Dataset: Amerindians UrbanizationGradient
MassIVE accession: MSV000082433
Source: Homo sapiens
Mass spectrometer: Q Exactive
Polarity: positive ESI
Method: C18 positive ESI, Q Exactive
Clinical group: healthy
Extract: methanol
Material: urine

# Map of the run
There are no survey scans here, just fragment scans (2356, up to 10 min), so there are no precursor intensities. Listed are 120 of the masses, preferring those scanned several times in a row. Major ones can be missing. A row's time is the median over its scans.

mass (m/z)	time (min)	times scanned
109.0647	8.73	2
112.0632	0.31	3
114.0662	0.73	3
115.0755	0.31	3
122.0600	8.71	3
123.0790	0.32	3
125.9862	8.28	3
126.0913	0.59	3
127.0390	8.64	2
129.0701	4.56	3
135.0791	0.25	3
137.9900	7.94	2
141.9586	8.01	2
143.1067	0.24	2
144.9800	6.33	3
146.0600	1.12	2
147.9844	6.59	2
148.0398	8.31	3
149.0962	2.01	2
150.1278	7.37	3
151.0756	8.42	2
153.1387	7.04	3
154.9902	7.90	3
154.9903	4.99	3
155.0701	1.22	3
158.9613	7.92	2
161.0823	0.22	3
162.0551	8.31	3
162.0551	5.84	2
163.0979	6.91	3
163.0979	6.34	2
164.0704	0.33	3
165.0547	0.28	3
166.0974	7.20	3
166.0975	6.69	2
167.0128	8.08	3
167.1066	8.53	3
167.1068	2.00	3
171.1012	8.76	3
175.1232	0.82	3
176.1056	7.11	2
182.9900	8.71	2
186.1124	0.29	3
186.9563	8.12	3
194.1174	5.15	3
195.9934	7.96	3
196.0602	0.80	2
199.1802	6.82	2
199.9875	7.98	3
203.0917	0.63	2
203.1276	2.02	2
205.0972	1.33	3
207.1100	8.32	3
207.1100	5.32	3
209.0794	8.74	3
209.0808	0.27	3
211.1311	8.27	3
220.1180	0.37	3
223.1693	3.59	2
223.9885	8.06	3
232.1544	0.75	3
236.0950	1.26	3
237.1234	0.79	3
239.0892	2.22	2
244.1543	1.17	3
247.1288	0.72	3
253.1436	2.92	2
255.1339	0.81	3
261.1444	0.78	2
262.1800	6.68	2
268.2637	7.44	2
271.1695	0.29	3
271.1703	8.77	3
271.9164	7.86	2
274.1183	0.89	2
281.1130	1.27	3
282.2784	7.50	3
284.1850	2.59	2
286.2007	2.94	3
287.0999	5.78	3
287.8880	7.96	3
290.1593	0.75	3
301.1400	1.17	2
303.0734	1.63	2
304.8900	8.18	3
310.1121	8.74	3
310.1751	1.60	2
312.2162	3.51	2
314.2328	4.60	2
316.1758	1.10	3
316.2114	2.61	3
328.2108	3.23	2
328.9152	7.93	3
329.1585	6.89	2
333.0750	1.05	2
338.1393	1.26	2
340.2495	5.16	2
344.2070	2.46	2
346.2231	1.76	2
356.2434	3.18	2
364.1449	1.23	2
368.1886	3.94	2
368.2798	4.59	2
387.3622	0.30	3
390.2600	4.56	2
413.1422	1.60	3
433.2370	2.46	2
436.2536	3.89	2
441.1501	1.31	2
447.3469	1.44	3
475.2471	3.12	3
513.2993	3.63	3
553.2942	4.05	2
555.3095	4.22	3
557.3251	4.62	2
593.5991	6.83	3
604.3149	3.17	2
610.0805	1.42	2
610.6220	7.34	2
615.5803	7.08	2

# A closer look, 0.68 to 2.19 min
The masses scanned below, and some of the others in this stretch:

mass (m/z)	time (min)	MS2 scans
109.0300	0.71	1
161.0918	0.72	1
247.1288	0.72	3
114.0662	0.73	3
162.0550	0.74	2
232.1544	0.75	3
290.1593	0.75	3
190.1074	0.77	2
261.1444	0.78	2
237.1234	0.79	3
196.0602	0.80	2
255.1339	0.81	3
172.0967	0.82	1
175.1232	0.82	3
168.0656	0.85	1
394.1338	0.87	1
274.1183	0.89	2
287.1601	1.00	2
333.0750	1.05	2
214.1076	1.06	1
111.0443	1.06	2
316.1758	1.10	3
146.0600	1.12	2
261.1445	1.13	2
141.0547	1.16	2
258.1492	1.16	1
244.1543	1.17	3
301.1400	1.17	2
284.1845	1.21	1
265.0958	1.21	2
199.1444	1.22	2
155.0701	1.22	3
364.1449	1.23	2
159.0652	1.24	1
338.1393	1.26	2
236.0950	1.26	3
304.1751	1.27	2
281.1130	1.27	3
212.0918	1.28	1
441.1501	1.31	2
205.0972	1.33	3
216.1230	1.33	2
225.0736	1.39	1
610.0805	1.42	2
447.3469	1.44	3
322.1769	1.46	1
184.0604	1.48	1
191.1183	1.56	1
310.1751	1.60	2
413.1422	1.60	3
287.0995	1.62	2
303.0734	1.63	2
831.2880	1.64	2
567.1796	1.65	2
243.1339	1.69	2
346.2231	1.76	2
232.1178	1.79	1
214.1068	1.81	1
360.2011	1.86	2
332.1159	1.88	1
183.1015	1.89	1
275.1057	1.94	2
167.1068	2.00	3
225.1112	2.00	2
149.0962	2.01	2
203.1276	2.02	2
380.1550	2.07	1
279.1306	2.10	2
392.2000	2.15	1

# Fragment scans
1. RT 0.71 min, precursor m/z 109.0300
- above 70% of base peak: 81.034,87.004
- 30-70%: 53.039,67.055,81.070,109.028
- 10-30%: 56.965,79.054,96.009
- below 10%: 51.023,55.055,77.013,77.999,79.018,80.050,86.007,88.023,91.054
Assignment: C6H5O2+; most likely C6H4O2 as [M+H]+. No structure assigned.

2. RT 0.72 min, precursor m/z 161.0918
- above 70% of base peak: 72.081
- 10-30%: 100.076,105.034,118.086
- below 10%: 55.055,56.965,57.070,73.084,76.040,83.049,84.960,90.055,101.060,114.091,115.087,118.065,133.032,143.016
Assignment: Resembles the [M+H]+ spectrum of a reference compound (CCCC(NC(C)=O)C(=O)O, m/z 160.0968); the precursor differs by +N -CH. (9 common, 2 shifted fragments) So [M+H]+ of C6H12N2O3. The link is tentative.
Fragment ions: 55.055 C4H7+ | 57.070 C4H9+ | 72.081 C4H10N+ | 76.040 C2H6NO2+ | 83.049 C5H7O+ | 100.076 C5H10NO+ | 101.060 C5H9O2+ | 115.087 C5H11N2O+ | 118.086 C5H12NO2+

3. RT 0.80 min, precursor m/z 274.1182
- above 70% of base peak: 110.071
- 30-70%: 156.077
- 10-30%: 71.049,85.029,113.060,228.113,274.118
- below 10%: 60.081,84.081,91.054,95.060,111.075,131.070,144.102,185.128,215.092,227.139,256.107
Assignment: C14H15N3O3, [M+H]+: O=C(Cc1ccccc1)NC(Cc1cnc[nH]1)C(=O)O or an isomer (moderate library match).
Fragment ions: 91.054 C7H7+ | 95.060 C5H7N2+ | 110.071 C5H8N3+ | 156.077 C6H10N3O2+ | 228.113 C13H14N3O+ | 256.107 C14H14N3O2+ | 274.118 C14H16N3O3+ precursor

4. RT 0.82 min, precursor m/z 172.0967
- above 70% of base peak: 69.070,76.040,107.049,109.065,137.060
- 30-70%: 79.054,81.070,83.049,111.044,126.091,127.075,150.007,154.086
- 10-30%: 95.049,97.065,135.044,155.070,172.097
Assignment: The ion is C8H14NO3+. (p = 0.99).
Fragment ions: 69.070 C5H9+ | 76.040 C2H6NO2+ | 79.054 C6H7+ | 81.070 C6H9+ | 83.049 C5H7O+ | 95.049 C6H7O+ | 97.065 C6H9O+ | 107.049 C7H7O+ | 109.065 C7H9O+ | 111.044 C6H7O2+ | 126.091 C7H12NO+ | 127.075 C7H11O2+ | 137.060 C8H9O2+ | 154.086 C8H12NO2+ | 155.070 C8H11O3+ | 172.097 C8H14NO3+ precursor

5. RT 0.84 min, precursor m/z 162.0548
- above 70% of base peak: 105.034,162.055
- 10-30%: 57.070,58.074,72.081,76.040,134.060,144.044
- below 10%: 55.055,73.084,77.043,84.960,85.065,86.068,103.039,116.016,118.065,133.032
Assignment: The ion is C9H8NO2+. (p = 0.91).
Structure candidates for C9H9NO3 [M+H-H2O]+, most likely first: 11% Hippuric acid, O=C(O)CNC(=O)c1ccccc1 | 89% not listed
Fragment ions: 105.034 C7H5O+ | 118.065 C8H8N+ | 134.060 C8H8NO+ | 144.044 C9H6NO+ | 162.055 C9H8NO2+ precursor

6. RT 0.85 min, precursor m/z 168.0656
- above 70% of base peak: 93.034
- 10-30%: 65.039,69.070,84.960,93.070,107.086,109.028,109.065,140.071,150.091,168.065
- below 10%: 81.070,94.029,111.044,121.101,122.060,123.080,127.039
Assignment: C8H10NO3+; most likely C8H9NO3 as [M+H]+. No structure assigned. (p = 0.73).
Fragment ions: 65.039 C5H5+ | 69.070 C5H9+ | 81.070 C6H9+ | 93.034 C6H5O+ | 93.070 C7H9+ | 94.029 C5H4NO+ | 109.028 C6H5O2+ | 109.065 C7H9O+ | 111.044 C6H7O2+ | 122.060 C7H8NO+ | 127.039 C6H7O3+ | 140.071 C7H10NO2+ | 168.065 C8H10NO3+ precursor

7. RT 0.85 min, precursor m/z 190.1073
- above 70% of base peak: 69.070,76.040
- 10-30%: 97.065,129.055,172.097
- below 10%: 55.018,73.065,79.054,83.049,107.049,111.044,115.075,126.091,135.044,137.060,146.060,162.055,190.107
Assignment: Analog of 3-hydroxynonanoyl glycine (CCCCCCC(O)CC(=O)NCC(=O)O); mass difference -42.0470, -C3H6. 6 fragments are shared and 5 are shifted. Likely C8H15NO4, observed as [M+H]+. The formula is firmer than the structure.
Fragment ions: 55.018 C3H3O+ | 69.070 C5H9+ | 76.040 C2H6NO2+ | 79.054 C6H7+ | 83.049 C5H7O+ | 97.065 C6H9O+ | 126.091 C7H12NO+ | 172.097 C8H14NO3+ | 190.107 C8H16NO4+ precursor

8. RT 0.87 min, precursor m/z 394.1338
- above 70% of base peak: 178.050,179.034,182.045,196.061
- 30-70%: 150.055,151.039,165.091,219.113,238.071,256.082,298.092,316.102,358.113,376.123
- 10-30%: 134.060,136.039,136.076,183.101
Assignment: C15H24NO11+; most likely C15H23NO11 as [M+H]+. No structure assigned. (p = 0.97).
Structure candidates for C15H23NO11 [M+H]+, most likely first: 24% CC(=O)NC1C(O)CC(O)(C(=O)O)OC1C(OC(C)=O)C(O)COC(C)=O | 7% CC(=O)NC1C(O)CC(O)(C(=O)O)OC1C(O)C(COC(C)=O)OC(C)=O | 4% CC(=O)NC(C(O)CC(=O)C(=O)O)C(O)C(OC(C)=O)C(O)COC(C)=O | 65% not listed
Fragment ions: 134.060 C8H8NO+ | 136.039 C7H6NO2+ | 136.076 C8H10NO+ | 150.055 C8H8NO2+ | 151.039 C8H7O3+ | 165.091 C10H13O2+ | 178.050 C9H8NO3+ | 179.034 C9H7O4+ | 182.045 C8H8NO4+ | 183.101 C10H15O3+ | 196.061 C9H10NO4+ | 256.082 C11H14NO6+ | 298.092 C13H16NO7+ | 316.102 C13H18NO8+ | 358.113 C15H20NO9+ | 376.123 C15H22NO10+

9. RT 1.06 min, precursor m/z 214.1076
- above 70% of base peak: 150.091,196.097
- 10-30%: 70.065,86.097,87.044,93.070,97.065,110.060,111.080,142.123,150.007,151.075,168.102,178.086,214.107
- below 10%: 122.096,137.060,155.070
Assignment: C10H16NO4+; most likely C10H15NO4 as [M+H]+. No structure assigned. (p = 0.75).
Fragment ions: 70.065 C4H8N+ | 86.097 C5H12N+ | 87.044 C4H7O2+ | 93.070 C7H9+ | 97.065 C6H9O+ | 110.060 C6H8NO+ | 111.080 C7H11O+ | 122.096 C8H12N+ | 137.060 C8H9O2+ | 142.123 C8H16NO+ | 150.091 C9H12NO+ | 151.075 C9H11O2+ | 155.070 C8H11O3+ | 168.102 C9H14NO2+ | 178.086 C10H12NO2+ | 196.097 C10H14NO3+ | 214.107 C10H16NO4+ precursor

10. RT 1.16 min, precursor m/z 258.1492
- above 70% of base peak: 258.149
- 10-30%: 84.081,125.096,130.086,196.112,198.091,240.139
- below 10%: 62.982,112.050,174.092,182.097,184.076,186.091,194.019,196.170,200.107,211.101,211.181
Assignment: Best ion formula, uncertain: C16H20NO2+. (p = 0.87).
Fragment ions: 84.081 C5H10N+ | 125.096 C8H13O+ | 130.086 C6H12NO2+ | 174.092 C11H12NO+ | 182.097 C13H12N+ | 184.076 C12H10NO+ | 186.091 C12H12NO+ | 196.112 C14H14N+ | 198.091 C13H12NO+ | 200.107 C13H14NO+ | 240.139 C16H18NO+ | 258.149 C16H20NO2+ precursor

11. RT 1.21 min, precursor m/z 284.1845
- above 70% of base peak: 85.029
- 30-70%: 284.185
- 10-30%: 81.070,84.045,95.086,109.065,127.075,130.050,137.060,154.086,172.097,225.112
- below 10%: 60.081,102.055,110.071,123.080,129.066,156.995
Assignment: Level 3: CAR 8:2 | C15H25NO4 | [M+H]+. Double-bond position and branching are not determined.
Fragment ions: 60.081 C3H10N+ | 81.070 C6H9+ | 84.045 C4H6NO+ | 85.029 C4H5O2+ | 95.086 C7H11+ | 102.055 C4H8NO2+ | 109.065 C7H9O+ | 123.080 C8H11O+ | 127.075 C7H11O2+ | 130.050 C5H8NO3+ | 137.060 C8H9O2+ | 154.086 C8H12NO2+ | 172.097 C8H14NO3+ | 225.112 C12H17O4+ | 284.185 C15H26NO4+ precursor

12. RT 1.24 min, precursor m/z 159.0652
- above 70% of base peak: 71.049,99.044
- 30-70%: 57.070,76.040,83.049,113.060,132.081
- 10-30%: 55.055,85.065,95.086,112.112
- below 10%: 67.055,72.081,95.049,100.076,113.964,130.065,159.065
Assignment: C7H11O4+; most likely C7H10O4 as [M+H]+. No structure assigned. (p = 0.77).
Fragment ions: 55.055 C4H7+ | 57.070 C4H9+ | 67.055 C5H7+ | 71.049 C4H7O+ | 83.049 C5H7O+ | 85.065 C5H9O+ | 95.049 C6H7O+ | 99.044 C5H7O2+ | 113.060 C6H9O2+ | 159.065 C7H11O4+ precursor

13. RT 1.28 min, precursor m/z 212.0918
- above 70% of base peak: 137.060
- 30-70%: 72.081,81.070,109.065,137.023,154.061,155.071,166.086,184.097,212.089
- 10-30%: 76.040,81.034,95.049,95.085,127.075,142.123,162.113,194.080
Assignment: The ion is C10H14NO4+. (p = 1.00). Class: Carboxylic acids and derivatives.
Fragment ions: 72.081 C4H10N+ | 76.040 C2H6NO2+ | 81.034 C5H5O+ | 81.070 C6H9+ | 95.049 C6H7O+ | 95.085 C7H11+ | 109.065 C7H9O+ | 127.075 C7H11O2+ | 137.023 C7H5O3+ | 137.060 C8H9O2+ | 155.071 C8H11O3+ | 166.086 C9H12NO2+ | 184.097 C9H14NO3+ | 194.080 C10H12NO3+

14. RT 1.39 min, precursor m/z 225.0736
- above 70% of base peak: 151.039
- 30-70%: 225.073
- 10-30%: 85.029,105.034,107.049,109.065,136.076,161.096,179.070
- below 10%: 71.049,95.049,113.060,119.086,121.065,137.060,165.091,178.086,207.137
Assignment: The ion is C9H14NaO5+. Another ion of the same compound would help confirm this. (p = 0.97).
Fragment ions: 71.049 C4H7O+ | 85.029 C4H5O2+ | 95.049 C6H7O+ | 105.034 C7H5O+ | 107.049 C7H7O+ | 109.065 C7H9O+ | 113.060 C6H9O2+ | 121.065 C8H9O+ | 137.060 C8H9O2+ | 151.039 C8H7O3+ | 225.073 C9H14NaO5+ precursor

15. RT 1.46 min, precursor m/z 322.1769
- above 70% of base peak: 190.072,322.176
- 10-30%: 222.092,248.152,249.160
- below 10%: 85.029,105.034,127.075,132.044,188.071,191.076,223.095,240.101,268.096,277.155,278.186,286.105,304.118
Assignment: Neutral losses: CO2 to 278.186. By mass alone: 85.029 C4H5O2+.

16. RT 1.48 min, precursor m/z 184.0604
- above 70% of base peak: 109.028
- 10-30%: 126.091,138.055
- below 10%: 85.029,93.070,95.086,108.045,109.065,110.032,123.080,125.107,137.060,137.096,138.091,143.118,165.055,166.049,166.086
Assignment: C8H10NO4+; most likely C8H9NO4 as [M+H]+. No structure assigned. (p = 0.99). Class: Carboxylic acids and derivatives.
Fragment ions: 109.028 C6H5O2+ | 138.055 C7H8NO2+

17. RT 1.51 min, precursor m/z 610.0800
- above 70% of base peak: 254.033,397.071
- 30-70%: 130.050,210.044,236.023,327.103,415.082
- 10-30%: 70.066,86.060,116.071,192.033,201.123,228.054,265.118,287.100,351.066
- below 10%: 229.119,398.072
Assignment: By mass alone: 130.050 C5H8NO3+, 116.071 C5H10NO2+, 86.060 C4H8NO+, 70.066 C4H8N+. Possible markers: 70.066 (proline immonium).

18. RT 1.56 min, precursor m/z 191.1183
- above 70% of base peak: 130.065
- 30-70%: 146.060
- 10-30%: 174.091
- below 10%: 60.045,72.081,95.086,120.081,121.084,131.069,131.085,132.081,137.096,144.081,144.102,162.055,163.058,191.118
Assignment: The ion is C11H15N2O+. (p = 0.99). Class: Indoles and derivatives.
Fragment ions: 60.045 C2H6NO+ | 120.081 C8H10N+ | 130.065 C9H8N+ | 132.081 C9H10N+ | 146.060 C9H8NO+ | 174.091 C11H12NO+ | 191.118 C11H15N2O+ precursor

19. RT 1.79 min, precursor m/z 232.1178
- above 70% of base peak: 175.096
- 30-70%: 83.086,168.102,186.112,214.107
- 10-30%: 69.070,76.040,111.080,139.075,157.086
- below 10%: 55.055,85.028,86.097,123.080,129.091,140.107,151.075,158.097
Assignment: C10H17NO5, seen as [M+H]+. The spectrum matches Suberyl glycine, O=C(O)CCCCCCC(O)=NCC(=O)O (MSI level 2). Belongs to Organic acids and derivatives > Carboxylic acids and derivatives.
Fragment ions: 55.055 C4H7+ | 69.070 C5H9+ | 76.040 C2H6NO2+ | 83.086 C6H11+ | 111.080 C7H11O+ | 123.080 C8H11O+ | 129.091 C7H13O2+ (*CCCCCCC(=O)O) | 139.075 C8H11O2+ | 140.107 C8H14NO+ | 151.075 C9H11O2+ | 157.086 C8H13O3+ | 168.102 C9H14NO2+ | 175.096 C8H15O4+ | 186.112 C9H16NO3+ | 214.107 C10H16NO4+

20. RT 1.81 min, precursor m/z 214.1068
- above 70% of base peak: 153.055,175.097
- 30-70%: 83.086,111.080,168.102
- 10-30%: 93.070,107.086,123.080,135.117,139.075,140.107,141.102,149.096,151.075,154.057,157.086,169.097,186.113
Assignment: Appears at about the same time as scan 19, and the two masses fit one molecule, C10H17NO5, as [M+H]+ there and [M+H-H2O]+ here. The ion is then C10H16NO4+.
Fragment ions: 83.086 C6H11+ | 93.070 C7H9+ | 107.086 C8H11+ | 111.080 C7H11O+ | 123.080 C8H11O+ | 139.075 C8H11O2+ | 140.107 C8H14NO+ | 151.075 C9H11O2+ | 153.055 C8H9O3+ | 157.086 C8H13O3+ | 168.102 C9H14NO2+ | 175.097 C8H15O4+ | 186.113 C9H16NO3+

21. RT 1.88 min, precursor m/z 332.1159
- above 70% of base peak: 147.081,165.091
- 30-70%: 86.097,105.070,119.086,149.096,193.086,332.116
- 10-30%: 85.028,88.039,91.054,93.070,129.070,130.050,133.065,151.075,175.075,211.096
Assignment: C14H22NO6S+; most likely C14H21NO6S as [M+H]+. No structure assigned. (p = 0.82). Class: Carboxylic acids and derivatives.
Fragment ions: 85.028 C4H5O2+ | 86.097 C5H12N+ | 88.039 C3H6NO2+ | 91.054 C7H7+ | 93.070 C7H9+ | 105.070 C8H9+ | 119.086 C9H11+ | 129.070 C10H9+ | 130.050 C5H8NO3+ | 133.065 C9H9O+ | 147.081 C10H11O+ | 149.096 C10H13O+ | 151.075 C9H11O2+ | 165.091 C10H13O2+ | 175.075 C11H11O2+ | 193.086 C11H13O3+ | 211.096 C11H15O4+ | 332.116 C14H22NO6S+ precursor

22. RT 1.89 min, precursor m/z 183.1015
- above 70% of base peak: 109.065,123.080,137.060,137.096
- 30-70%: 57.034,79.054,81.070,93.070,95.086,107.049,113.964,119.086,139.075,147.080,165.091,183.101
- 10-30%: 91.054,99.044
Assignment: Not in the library, but it fragments like Dihydroactinidiolide (CC1(C)CCCC2(C)OC(=O)C=C12) offset by +1.9793 = +O -CH2. 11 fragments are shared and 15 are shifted. Likely C10H14O3, observed as [M+H]+. The formula is firmer than the structure.
Fragment ions: 57.034 C3H5O+ | 79.054 C6H7+ | 81.070 C6H9+ | 91.054 C7H7+ | 93.070 C7H9+ | 95.086 C7H11+ | 99.044 C5H7O2+ | 107.049 C7H7O+ | 109.065 C7H9O+ | 119.086 C9H11+ | 123.080 C8H11O+ | 137.096 C9H13O+ | 139.075 C8H11O2+ | 147.080 C10H11O+ | 165.091 C10H13O2+ | 183.101 C10H15O3+ precursor

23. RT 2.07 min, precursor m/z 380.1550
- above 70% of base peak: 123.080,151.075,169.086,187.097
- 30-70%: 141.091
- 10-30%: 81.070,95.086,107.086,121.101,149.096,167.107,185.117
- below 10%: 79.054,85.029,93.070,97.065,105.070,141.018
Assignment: C15H26NO10+; most likely C15H22O10 as [M+NH4]+. No structure assigned. (p = 0.88).
Fragment ions: 79.054 C6H7+ | 81.070 C6H9+ | 85.029 C4H5O2+ | 93.070 C7H9+ | 95.086 C7H11+ | 97.065 C6H9O+ | 105.070 C8H9+ | 107.086 C8H11+ | 121.101 C9H13+ | 123.080 C8H11O+ | 141.018 C6H5O4+ | 141.091 C8H13O2+ | 149.096 C10H13O+ | 151.075 C9H11O2+ | 167.107 C10H15O2+ | 169.086 C9H13O3+ | 185.117 C10H17O3+ | 187.097 C9H15O4+

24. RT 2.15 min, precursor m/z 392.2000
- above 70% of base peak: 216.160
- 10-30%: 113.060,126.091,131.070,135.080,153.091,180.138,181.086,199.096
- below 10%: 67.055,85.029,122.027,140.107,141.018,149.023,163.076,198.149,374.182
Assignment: By mass alone: 85.029 C4H5O2+, 67.055 C5H7+.

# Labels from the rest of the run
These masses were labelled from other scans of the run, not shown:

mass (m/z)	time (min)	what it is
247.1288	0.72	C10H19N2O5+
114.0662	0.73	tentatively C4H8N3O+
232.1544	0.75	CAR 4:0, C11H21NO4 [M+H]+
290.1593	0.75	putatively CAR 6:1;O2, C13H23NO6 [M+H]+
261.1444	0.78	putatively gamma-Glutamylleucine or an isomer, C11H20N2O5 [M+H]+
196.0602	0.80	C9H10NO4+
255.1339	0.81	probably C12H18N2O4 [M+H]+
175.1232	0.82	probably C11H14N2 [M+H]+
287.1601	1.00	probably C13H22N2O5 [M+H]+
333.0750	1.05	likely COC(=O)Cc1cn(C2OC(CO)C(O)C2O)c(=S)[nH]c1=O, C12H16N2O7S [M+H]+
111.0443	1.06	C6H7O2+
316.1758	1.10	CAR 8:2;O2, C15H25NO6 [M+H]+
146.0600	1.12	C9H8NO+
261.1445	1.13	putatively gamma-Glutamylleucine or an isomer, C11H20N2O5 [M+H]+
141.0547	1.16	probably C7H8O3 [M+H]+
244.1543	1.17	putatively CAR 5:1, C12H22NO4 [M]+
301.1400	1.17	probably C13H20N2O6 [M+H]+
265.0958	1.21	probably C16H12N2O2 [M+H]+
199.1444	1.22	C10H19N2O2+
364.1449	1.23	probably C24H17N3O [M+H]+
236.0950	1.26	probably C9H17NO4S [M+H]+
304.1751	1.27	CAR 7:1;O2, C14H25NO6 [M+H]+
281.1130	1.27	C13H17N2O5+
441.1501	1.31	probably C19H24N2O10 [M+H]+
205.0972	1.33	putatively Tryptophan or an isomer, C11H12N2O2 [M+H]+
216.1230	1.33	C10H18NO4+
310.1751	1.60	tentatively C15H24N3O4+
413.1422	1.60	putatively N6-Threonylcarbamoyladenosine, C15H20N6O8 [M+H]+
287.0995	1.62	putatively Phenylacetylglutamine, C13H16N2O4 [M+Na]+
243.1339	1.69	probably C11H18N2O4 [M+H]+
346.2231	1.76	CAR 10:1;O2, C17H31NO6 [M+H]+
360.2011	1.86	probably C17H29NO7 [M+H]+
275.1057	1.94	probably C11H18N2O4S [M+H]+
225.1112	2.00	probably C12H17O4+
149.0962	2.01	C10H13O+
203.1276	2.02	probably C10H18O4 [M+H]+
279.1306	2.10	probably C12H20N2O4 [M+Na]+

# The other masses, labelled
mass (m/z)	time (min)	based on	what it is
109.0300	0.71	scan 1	probably C6H4O2 [M+H]+
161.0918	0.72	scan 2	probably C6H12N2O3 [M+H]+
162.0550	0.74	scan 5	C9H8NO2+
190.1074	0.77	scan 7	probably C8H15NO4 [M+H]+
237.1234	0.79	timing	probably [M+H-H2O]+ of the molecule that gives 255.1339 (C12H18N2O4)
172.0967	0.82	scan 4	C8H14NO3+
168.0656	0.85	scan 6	probably C8H9NO3 [M+H]+
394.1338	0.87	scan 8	probably C15H23NO11 [M+H]+
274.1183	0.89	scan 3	tentatively O=C(Cc1ccccc1)NC(Cc1cnc[nH]1)C(=O)O or an isomer, C14H15N3O3 [M+H]+
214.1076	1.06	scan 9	probably C10H15NO4 [M+H]+
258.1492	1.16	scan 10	tentatively C16H20NO2+
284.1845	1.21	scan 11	CAR 8:2, C15H25NO4 [M+H]+
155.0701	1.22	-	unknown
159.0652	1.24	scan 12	probably C7H10O4 [M+H]+
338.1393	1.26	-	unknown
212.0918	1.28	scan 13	C10H14NO4+
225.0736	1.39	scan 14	probably C9H14NaO5+
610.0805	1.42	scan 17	unknown
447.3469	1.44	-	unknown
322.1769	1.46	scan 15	unknown
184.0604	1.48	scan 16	probably C8H9NO4 [M+H]+
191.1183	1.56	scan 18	C11H15N2O+
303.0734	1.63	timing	probably [M+K]+ of the molecule that gives 287.0995 (putatively Phenylacetylglutamine)
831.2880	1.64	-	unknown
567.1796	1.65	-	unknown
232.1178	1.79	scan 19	putatively Suberyl glycine, C10H17NO5 [M+H]+
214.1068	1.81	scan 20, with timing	probably [M+H-H2O]+ of the molecule that gives 232.1178 (putatively Suberyl glycine)
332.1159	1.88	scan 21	probably C14H21NO6S [M+H]+
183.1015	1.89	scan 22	probably C10H14O3 [M+H]+
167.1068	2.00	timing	probably [M+H-2H2O]+ of the molecule that gives 203.1276 (C10H18O4)
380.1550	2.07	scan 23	probably C15H22O10 [M+NH4]+
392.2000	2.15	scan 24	unknown

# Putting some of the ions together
- At 0.81 min, 2 masses probably come from one molecule, C12H18N2O4: 255.1339 [M+H]+ and 237.1234 [M+H-H2O]+.
- At 1.62 min, 2 masses probably come from one molecule, putatively Phenylacetylglutamine (C13H16N2O4): 287.0995 [M+Na]+ and 303.0734 [M+K]+.
- At 1.79 min, 2 masses probably come from one molecule, putatively Suberyl glycine (C10H17NO5): 232.1178 [M+H]+ and 214.1068 [M+H-H2O]+.
- At 2.02 min, 2 masses probably come from one molecule, C10H18O4: 203.1276 [M+H]+ and 167.1068 [M+H-2H2O]+.